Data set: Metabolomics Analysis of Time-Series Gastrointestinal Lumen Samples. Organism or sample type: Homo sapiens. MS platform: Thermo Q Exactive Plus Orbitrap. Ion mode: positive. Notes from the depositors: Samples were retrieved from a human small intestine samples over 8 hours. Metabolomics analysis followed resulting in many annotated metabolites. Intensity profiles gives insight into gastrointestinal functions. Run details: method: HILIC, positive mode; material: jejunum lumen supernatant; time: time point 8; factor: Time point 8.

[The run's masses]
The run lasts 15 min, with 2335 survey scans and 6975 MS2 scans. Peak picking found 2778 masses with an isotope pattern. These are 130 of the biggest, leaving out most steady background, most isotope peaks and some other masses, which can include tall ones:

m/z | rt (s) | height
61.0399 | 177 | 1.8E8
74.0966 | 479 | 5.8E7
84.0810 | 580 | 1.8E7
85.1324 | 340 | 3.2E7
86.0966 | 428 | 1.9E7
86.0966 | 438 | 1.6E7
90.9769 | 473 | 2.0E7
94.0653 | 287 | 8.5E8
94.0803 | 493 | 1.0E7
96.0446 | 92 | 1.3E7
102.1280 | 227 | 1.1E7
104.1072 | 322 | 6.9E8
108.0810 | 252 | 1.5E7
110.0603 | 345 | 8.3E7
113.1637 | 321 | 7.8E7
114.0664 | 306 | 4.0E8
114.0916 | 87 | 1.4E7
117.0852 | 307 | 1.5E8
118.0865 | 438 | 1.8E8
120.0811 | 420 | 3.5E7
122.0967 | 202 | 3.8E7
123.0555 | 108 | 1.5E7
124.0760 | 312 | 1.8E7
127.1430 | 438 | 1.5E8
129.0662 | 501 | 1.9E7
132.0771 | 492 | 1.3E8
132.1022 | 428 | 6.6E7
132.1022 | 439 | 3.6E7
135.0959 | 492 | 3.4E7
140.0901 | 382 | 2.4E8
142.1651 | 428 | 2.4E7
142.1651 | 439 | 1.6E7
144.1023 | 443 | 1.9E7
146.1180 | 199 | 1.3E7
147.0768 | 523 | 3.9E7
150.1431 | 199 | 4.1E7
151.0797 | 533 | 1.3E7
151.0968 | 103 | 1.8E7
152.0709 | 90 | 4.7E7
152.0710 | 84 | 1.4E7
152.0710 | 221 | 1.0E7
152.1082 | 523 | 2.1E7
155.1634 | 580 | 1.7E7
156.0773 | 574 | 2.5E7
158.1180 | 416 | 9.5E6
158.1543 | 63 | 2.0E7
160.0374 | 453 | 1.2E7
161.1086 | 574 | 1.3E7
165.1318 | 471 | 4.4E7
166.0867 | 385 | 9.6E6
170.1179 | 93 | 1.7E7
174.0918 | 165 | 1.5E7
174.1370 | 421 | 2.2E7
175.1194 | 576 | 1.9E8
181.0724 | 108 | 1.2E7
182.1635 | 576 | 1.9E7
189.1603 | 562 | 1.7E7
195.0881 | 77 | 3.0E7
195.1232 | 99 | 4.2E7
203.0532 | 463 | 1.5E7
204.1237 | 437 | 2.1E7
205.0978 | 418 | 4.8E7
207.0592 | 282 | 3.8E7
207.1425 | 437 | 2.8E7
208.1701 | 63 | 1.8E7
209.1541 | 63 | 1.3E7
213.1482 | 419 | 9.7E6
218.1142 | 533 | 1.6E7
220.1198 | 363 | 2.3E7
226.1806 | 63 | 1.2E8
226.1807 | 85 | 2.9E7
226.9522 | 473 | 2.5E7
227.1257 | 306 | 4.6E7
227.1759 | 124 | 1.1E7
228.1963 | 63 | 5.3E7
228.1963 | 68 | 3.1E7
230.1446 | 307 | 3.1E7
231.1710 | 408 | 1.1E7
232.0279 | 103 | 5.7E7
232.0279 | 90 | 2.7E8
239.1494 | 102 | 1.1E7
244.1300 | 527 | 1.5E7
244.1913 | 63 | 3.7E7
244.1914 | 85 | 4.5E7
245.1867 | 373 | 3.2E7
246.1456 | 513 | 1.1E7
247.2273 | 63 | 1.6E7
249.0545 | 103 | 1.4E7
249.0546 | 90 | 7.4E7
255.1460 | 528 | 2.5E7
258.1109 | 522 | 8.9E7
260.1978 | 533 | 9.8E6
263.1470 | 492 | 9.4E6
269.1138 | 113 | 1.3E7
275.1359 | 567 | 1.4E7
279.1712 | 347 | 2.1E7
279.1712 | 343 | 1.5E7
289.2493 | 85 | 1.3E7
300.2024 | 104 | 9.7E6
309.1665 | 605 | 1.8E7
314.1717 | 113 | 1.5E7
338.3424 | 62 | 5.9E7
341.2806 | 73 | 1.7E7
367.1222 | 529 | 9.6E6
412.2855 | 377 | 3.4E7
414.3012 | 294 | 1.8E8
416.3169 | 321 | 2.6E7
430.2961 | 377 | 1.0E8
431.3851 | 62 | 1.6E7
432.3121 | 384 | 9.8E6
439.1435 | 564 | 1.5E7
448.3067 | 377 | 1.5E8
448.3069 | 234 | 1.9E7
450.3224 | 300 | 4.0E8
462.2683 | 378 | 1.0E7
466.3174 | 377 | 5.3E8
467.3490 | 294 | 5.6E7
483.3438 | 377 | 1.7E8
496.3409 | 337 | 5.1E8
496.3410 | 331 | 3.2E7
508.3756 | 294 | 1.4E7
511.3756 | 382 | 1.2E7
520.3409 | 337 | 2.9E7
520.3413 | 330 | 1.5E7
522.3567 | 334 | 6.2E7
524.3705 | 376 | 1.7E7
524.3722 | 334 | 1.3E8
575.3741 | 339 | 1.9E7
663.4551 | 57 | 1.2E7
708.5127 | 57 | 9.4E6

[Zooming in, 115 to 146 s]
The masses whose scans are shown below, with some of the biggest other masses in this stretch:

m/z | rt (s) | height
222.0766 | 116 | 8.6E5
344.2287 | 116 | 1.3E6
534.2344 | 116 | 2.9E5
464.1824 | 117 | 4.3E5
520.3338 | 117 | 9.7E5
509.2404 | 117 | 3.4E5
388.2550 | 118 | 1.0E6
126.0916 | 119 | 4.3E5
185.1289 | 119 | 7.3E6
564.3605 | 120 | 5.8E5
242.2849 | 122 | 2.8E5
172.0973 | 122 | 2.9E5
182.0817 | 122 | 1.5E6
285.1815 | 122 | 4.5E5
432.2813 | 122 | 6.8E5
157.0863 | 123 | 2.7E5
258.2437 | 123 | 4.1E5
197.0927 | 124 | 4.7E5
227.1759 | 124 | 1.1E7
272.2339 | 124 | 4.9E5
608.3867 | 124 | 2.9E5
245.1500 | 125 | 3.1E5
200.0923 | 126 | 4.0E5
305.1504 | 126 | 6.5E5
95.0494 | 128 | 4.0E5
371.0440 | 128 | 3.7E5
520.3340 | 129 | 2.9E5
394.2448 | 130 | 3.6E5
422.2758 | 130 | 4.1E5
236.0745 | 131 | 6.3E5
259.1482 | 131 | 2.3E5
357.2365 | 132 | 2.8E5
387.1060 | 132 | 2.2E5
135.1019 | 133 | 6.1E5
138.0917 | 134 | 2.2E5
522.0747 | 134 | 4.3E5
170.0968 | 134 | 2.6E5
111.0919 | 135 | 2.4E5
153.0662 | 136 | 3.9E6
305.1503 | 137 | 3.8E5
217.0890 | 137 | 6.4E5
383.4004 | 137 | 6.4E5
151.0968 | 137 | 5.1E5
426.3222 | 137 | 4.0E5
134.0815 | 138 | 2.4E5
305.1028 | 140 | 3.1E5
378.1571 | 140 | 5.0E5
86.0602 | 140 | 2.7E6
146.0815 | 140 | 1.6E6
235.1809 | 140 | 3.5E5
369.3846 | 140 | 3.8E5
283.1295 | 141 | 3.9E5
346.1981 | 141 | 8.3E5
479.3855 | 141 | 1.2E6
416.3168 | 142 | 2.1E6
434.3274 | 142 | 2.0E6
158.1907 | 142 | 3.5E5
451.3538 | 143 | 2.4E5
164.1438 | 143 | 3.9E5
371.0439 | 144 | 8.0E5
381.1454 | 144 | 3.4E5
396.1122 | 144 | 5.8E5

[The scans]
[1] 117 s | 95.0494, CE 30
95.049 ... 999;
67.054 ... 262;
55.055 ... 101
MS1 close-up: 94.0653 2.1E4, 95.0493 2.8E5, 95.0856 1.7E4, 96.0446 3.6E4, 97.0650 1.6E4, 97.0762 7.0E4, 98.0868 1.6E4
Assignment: Ion formula C6H7O+; adduct and structure open. This scan alone may not settle the call.
Fragment ions:
  67.054 C5H7+ (loss of CO)
  95.049 precursor

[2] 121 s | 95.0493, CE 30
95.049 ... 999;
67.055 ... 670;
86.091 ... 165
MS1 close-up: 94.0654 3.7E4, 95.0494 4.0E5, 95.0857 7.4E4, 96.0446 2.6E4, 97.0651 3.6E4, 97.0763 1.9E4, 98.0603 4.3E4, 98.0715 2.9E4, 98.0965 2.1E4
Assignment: Ion formula C6H7O+; adduct and structure open. This scan alone may not settle the call.
Fragment ions:
  67.055 C5H7+ (loss of CO)
  95.049 precursor

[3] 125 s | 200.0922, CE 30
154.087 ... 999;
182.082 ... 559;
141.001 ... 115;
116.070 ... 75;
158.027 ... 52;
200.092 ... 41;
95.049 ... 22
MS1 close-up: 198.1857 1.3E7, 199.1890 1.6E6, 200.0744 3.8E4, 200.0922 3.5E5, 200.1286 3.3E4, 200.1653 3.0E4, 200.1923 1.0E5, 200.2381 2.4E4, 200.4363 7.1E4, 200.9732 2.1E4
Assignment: Ion formula C9H14NO4+; adduct and structure open.
Fragment ions:
  116.070 C5H10NO2+ (loss of C4H4O2)
  154.087 C8H12NO2+ (loss of CH2O2)
  182.082 C9H12NO3+ (loss of H2O)
  200.092 precursor

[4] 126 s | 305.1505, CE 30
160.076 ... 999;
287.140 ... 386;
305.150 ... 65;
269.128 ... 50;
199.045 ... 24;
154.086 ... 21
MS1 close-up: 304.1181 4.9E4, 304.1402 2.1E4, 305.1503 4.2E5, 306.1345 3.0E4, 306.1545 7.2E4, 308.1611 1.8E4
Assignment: Ion C16H21N2O4+, likely [M+H]+ of C16H20N2O4; structure open.
Fragment ions:
  160.076 C10H10NO+
  287.140 C16H19N2O3+ (loss of H2O)
  305.150 precursor
Chance of each structure for C16H20N2O4 [M+H]+:
  O=C(O)CCCCC(=O)NCCc1c[nH]c2ccc(O)cc12 (in silico), p=0.20
  none of these, p=0.80

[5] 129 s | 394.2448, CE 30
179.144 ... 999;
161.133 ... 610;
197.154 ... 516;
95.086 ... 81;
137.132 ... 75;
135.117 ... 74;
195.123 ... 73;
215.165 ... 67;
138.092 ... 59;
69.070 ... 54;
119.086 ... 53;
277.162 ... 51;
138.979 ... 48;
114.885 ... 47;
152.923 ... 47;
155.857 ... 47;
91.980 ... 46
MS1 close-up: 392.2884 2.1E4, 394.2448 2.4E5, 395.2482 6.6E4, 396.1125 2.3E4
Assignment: Ion C18H36NO8+, likely [M+NH4]+ of C18H32O8; structure open. This scan alone may not settle the call.
Fragment ions:
  69.070 C5H9+
  95.086 C7H11+
  119.086 C9H11+
  135.117 C10H15+
  137.132 C10H17+
  161.133 C12H17+
  179.144 C12H19O+
  195.123 C8H19O5+
  197.154 C12H21O2+
  215.165 C12H23O3+

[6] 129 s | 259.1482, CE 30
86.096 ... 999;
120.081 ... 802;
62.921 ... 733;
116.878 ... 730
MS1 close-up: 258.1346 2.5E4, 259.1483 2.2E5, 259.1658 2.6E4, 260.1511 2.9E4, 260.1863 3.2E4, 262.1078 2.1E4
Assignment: Tentative composition C12H23N2O2S+. This scan alone may not settle the call.
Fragment ions:
  86.096 C5H12N+
  120.081 C8H10N+

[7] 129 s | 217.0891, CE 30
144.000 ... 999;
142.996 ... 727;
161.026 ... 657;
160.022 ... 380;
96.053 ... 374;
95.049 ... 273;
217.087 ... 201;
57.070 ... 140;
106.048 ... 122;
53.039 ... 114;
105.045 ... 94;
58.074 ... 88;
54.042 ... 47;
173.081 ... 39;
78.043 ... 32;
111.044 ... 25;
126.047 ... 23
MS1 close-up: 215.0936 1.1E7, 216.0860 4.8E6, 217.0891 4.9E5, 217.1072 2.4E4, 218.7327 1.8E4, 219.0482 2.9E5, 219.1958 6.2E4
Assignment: Probably not a sample metabolite as such: magnesium adduct ion, MgC4H16N3O4Na+.

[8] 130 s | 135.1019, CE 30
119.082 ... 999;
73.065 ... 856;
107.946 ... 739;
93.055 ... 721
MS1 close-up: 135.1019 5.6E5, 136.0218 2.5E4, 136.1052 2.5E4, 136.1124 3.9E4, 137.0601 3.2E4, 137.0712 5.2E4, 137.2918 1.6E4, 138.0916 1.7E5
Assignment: Ion C6H15O3+, likely [M+H]+ of C6H14O3; structure open. Some main peaks are unassigned, so the spectrum may be mixed.

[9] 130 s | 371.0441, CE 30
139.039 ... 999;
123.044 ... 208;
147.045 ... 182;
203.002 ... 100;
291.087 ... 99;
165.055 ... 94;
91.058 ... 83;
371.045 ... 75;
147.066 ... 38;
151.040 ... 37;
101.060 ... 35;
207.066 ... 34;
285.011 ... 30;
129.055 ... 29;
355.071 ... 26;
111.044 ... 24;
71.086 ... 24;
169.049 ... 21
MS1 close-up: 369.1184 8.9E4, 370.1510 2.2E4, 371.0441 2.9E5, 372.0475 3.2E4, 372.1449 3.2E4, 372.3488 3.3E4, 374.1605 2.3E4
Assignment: Ion C15H15O9S+, likely [M+H]+ of C15H14O9S; structure open. Class: Flavonoids.
Fragment ions:
  123.044 C7H7O2+
  139.039 C7H7O3+
  147.045 C9H7O2+
  165.055 C9H9O3+
  203.002 C7H7O5S+
  291.087 C15H15O6+ (loss of SO3)
  371.045 precursor
Chance of each structure for C15H14O9S [M+H]+:
  Catechin 3'-sulfate, O=S(=O)(O)Oc1cc(C2Oc3cc(O)cc(O)c3CC2O)ccc1O, p=0.06
  Catechin 4'-sulfate, O=S(=O)(O)Oc1ccc(C2Oc3cc(O)cc(O)c3CC2O)cc1O, p=0.04
  none of these, p=0.90

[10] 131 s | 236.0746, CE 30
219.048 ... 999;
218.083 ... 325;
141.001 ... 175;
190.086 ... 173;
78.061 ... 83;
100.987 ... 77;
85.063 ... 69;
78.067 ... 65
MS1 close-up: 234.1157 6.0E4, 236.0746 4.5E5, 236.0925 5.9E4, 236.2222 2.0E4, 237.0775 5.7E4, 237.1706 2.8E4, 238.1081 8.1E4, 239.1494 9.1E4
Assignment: Likely Diphenylsulfone, O=S(=O)(c1ccccc1)c1ccccc1 (C12H10O2S, [M+NH4]+).
Fragment ions:
  141.001 C6H5O2S+ (*S(=O)(=O)c1ccccc1)
  190.086 C11H12NO2+ (loss of CH2S)
  219.048 C12H11O2S+ (loss of NH3)
Chance of each structure for C12H10O2S [M+NH4]+:
  Diphenylsulfone, O=S(=O)(c1ccccc1)c1ccccc1, p=0.88
  none of these, p=0.12

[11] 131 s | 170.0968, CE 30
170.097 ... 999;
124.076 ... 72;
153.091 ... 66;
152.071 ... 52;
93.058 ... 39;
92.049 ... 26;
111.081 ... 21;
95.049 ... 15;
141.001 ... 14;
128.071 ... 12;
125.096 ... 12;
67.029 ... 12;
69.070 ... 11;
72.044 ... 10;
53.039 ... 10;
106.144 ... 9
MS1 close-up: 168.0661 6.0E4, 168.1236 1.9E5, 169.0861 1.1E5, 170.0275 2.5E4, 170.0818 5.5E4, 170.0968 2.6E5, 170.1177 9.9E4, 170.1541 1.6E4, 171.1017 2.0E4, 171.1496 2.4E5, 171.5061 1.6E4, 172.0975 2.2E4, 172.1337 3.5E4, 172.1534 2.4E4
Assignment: Ion formula C12H12N+; adduct and structure open.

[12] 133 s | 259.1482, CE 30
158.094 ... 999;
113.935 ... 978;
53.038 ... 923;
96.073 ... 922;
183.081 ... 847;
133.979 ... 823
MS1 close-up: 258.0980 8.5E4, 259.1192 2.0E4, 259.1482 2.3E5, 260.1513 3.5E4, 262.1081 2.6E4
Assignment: Tentative composition C12H23N2O2S+. This scan alone may not settle the call. Some main peaks are unassigned, so the spectrum may be mixed.

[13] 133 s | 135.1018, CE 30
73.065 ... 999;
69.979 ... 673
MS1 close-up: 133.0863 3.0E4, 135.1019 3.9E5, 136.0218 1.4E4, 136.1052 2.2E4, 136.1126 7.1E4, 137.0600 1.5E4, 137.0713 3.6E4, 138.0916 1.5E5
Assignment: Ion C6H15O3+, likely [M+H]+ of C6H14O3; structure open. This scan alone may not settle the call.
Fragment ions:
  73.065 C4H9O+ (loss of C2H6O2)
Chance of each structure for C6H14O3 [M+H]+:
  2-(2-Ethoxyethoxy)ethanol, CCOCCOCCO, p=0.37
  none of these, p=0.63

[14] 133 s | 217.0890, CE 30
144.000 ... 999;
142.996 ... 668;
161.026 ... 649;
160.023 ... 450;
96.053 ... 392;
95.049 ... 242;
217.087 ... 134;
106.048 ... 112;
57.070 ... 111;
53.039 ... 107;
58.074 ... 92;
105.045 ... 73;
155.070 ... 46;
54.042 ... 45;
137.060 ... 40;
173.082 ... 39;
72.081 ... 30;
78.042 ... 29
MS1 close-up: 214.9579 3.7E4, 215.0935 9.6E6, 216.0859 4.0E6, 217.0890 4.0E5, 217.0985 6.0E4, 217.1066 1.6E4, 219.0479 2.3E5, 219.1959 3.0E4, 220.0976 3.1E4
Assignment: Probably not a sample metabolite as such: magnesium adduct ion, MgC4H16N3O4Na+.

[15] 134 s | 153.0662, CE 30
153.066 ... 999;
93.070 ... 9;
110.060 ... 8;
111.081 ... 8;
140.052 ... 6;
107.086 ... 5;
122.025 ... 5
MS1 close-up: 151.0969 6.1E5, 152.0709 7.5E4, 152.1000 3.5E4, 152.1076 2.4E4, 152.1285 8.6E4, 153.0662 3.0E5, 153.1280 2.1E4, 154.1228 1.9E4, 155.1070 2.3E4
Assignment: Ion C7H9N2O2+, likely [M+H]+ of C7H8N2O2; structure open.

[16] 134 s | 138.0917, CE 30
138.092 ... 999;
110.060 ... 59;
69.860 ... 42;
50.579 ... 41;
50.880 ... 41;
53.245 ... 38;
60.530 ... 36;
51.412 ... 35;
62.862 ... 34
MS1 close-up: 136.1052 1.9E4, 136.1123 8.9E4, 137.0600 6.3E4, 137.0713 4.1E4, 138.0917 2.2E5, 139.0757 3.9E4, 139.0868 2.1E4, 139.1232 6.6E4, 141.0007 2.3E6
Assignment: Ion formula C8H12NO+; adduct and structure open. This scan alone may not settle the call.

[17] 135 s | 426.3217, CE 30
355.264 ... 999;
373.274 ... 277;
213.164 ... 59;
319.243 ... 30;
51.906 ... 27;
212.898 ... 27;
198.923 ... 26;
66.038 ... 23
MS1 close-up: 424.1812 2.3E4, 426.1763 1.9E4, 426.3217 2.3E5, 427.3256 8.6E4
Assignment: Tentatively cholic acid, CC(CCC(=O)O)C1CCC2C3C(O)CC4CC(O)CCC4(C)C3CC(O)C12C (C24H40O5, [M+NH4]+).
Fragment ions:
  213.164 C16H21+
  355.264 C24H35O2+
  373.274 C24H37O3+ (loss of 2 H2O + NH3)
Chance of each structure for C24H40O5 [M+NH4]+:
  cholic acid, CC(CCC(=O)O)C1CCC2C3C(O)CC4CC(O)CCC4(C)C3CC(O)C12C, p=0.64
  avicholic acid, CC(CCC(=O)O)C1C(O)CC2C3C(O)CC4CC(O)CCC4(C)C3CCC21C, p=0.04
  none of these, p=0.32

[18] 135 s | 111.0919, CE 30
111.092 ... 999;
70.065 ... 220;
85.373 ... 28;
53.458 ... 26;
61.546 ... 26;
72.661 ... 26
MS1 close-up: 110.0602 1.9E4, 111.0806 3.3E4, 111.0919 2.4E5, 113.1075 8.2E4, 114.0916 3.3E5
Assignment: Ion formula C6H11N2+; adduct and structure open. This scan alone may not settle the call.
Fragment ions:
  70.065 C4H8N+ (loss of C2H3N)
  111.092 precursor

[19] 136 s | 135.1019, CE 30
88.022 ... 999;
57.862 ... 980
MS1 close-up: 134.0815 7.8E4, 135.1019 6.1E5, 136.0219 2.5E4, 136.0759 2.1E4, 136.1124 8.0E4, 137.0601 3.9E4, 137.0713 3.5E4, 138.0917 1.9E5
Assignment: Tentative composition C6H15O3+. This scan alone may not settle the call. Some main peaks are unassigned, so the spectrum may be mixed.

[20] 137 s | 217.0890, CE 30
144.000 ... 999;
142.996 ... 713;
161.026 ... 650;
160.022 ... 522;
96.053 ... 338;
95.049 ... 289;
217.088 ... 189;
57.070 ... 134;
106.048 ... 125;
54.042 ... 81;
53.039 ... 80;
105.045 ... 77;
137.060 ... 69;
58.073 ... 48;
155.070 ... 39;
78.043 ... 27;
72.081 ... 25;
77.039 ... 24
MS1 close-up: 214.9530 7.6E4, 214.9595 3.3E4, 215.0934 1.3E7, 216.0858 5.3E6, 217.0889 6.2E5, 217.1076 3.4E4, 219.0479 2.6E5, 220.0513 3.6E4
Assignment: Probably not a sample metabolite as such: magnesium adduct ion, MgC4H16N3O4Na+.

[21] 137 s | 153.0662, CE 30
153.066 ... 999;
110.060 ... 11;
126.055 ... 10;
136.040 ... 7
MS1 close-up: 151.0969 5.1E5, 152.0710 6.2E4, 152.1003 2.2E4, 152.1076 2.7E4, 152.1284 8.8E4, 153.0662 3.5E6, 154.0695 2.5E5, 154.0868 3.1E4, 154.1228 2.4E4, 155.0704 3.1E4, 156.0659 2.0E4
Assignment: Ion C7H9N2O2+, likely [M+H]+ of C7H8N2O2; structure open.
Fragment ions:
  110.060 C6H8NO+ (loss of HNCO)
  126.055 C6H8NO2+ (loss of HCN)
  136.040 C7H6NO2+ (loss of NH3)
  153.066 precursor
Chance of each structure:
  N1-Methyl-2-pyridone-5-carboxamide, Cn1cc(C(N)=O)ccc1=O as [M+H]+, p=0.48
  5-hydroxy-1-methylpyridin-1-ium-3-carboxamide, C[n+]1cc(O)cc(C(N)=O)c1 as [M]+, p=0.05
  none of these, p=0.47

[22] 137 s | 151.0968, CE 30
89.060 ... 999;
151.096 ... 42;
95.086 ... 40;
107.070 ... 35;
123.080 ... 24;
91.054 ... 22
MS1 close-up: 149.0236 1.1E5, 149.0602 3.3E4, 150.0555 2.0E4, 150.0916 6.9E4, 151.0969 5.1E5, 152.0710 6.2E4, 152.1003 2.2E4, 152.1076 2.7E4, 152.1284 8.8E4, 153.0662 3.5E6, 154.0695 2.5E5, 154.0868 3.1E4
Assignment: Tentatively Triethylene glycol, OCCOCCOCCO (C6H14O4, [M+H]+). Class: Organooxygen compounds.
Fragment ions:
  89.060 C4H9O2+ (loss of C2H6O2)
  151.096 precursor
Chance of each structure for C6H14O4 [M+H]+:
  Triethylene glycol, OCCOCCOCCO, p=0.52
  none of these, p=0.48

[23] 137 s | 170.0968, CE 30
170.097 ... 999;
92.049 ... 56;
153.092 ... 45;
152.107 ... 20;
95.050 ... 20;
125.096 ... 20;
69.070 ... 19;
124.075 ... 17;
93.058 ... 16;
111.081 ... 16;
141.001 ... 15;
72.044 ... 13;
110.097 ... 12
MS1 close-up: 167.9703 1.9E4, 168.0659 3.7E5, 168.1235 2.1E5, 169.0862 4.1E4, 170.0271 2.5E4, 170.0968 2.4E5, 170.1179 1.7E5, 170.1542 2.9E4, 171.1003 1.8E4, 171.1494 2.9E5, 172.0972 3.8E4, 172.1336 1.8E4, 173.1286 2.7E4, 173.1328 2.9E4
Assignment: Ion formula C12H12N+; adduct and structure open.

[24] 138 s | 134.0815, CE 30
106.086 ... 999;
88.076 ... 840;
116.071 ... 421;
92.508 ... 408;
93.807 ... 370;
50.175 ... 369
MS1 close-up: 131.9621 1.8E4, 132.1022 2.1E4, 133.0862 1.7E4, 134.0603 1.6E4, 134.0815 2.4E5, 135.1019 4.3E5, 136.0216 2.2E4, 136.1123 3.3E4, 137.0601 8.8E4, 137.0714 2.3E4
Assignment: [M+H]+ of C5H11NO3: N,N-Bis(2-hydroxyethyl)formamide, O=CN(CCO)CCO, or an isomer much like it.
Fragment ions:
  88.076 C4H10NO+ (loss of CH2O2)
  106.086 C4H12NO2+ (loss of CO)
  116.071 C5H10NO2+ (loss of H2O)
Chance of each structure for C5H11NO3 [M+H]+:
  N,N-Bis(2-hydroxyethyl)formamide, O=CN(CCO)CCO, p=0.29
  none of these, p=0.71

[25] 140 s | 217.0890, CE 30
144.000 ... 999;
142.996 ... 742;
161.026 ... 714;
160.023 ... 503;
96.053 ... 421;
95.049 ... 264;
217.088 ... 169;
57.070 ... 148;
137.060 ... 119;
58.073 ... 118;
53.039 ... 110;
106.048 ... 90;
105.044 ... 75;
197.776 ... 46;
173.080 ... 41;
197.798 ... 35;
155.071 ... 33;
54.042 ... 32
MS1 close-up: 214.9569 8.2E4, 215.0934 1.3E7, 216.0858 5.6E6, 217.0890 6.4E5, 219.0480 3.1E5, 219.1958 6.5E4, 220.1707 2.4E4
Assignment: Probably not a sample metabolite as such: magnesium adduct ion, MgC4H16N3O4Na+.

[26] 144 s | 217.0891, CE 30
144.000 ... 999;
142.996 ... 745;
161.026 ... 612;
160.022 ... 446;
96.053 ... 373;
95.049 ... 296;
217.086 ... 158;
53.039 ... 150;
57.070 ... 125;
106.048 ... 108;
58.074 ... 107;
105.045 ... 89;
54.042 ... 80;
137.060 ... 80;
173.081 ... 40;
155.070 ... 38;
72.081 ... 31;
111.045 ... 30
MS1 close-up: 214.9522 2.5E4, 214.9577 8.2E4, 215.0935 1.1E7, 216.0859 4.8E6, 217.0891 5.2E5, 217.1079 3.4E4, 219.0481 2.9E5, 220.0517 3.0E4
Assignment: Probably not a sample metabolite as such: magnesium adduct ion, MgC4H16N3O4Na+.

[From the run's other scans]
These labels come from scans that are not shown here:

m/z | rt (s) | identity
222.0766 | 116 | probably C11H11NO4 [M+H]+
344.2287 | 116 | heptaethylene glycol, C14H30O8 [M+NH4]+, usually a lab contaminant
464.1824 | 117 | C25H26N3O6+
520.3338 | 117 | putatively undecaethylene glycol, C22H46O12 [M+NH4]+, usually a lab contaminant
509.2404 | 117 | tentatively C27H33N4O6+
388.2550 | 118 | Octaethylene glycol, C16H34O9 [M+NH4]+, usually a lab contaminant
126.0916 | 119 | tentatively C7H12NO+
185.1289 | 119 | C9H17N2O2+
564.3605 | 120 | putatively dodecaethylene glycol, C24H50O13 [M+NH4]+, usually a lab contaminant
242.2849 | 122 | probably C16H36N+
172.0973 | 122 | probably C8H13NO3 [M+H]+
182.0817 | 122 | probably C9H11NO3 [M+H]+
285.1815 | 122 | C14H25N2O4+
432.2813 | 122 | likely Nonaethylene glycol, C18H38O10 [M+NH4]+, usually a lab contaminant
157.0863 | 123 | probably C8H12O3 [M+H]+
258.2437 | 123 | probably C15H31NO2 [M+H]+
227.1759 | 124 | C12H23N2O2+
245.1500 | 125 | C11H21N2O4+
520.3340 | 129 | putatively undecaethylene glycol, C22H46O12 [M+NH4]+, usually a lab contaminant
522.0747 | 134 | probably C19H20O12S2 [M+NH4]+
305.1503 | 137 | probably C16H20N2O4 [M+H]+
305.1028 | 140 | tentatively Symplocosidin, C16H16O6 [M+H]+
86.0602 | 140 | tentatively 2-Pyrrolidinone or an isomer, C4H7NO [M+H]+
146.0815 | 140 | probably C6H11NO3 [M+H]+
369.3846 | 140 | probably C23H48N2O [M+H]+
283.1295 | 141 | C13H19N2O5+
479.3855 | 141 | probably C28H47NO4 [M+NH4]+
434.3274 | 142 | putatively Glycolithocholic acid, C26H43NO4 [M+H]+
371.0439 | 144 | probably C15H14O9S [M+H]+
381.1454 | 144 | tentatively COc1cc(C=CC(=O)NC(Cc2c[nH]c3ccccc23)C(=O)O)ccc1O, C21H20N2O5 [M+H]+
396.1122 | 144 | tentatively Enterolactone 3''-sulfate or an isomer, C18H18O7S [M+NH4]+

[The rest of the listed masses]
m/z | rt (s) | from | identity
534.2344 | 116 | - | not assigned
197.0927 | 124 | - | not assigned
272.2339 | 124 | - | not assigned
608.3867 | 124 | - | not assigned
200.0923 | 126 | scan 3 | C9H14NO4+
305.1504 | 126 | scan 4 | probably C16H20N2O4 [M+H]+
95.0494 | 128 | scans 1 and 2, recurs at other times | probably C6H7O+ (perhaps background, or a peak's tail)
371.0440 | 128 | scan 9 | probably C15H14O9S [M+H]+
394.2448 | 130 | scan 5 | probably C18H32O8 [M+NH4]+
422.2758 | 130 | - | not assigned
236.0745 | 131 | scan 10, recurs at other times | likely Diphenylsulfone, C12H10O2S [M+NH4]+, usually a lab contaminant (perhaps background, or a peak's tail)
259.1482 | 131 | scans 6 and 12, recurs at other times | tentatively C12H23N2O2S+ (perhaps background, or a peak's tail)
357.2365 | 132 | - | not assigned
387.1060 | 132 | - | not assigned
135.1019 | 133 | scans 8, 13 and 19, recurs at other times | probably C6H14O3 [M+H]+ (the spectrum may be mixed) (perhaps background, or a peak's tail)
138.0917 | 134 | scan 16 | probably C8H12NO+
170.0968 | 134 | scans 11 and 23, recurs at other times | probably C12H12N+ (perhaps background, or a peak's tail)
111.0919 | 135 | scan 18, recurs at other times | probably C6H11N2+ (perhaps background, or a peak's tail)
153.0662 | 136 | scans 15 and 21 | probably C7H8N2O2 [M+H]+
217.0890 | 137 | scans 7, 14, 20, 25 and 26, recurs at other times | probably a magnesium adduct ion (perhaps background, or a peak's tail)
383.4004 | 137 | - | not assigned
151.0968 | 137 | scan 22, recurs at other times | tentatively Triethylene glycol, C6H14O4 [M+H]+, usually a lab contaminant (perhaps background, or a peak's tail)
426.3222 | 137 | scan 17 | tentatively cholic acid, C24H40O5 [M+NH4]+
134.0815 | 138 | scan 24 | N,N-Bis(2-hydroxyethyl)formamide or an isomer, C5H11NO3 [M+H]+, usually a lab contaminant
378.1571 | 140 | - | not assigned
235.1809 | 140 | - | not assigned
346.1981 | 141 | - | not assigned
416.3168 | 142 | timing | probably [M+H-H2O]+ of the molecule that gives 434.3274 (putatively Glycolithocholic acid)
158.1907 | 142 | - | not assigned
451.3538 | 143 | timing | probably [M+NH4]+ of the molecule that gives 434.3274 (putatively Glycolithocholic acid)
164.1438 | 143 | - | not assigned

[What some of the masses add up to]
- At 142 s, 3 masses probably come from one molecule, putatively Glycolithocholic acid (C26H43NO4): 434.3274 [M+H]+, 451.3538 [M+NH4]+ and 416.3168 [M+H-H2O]+.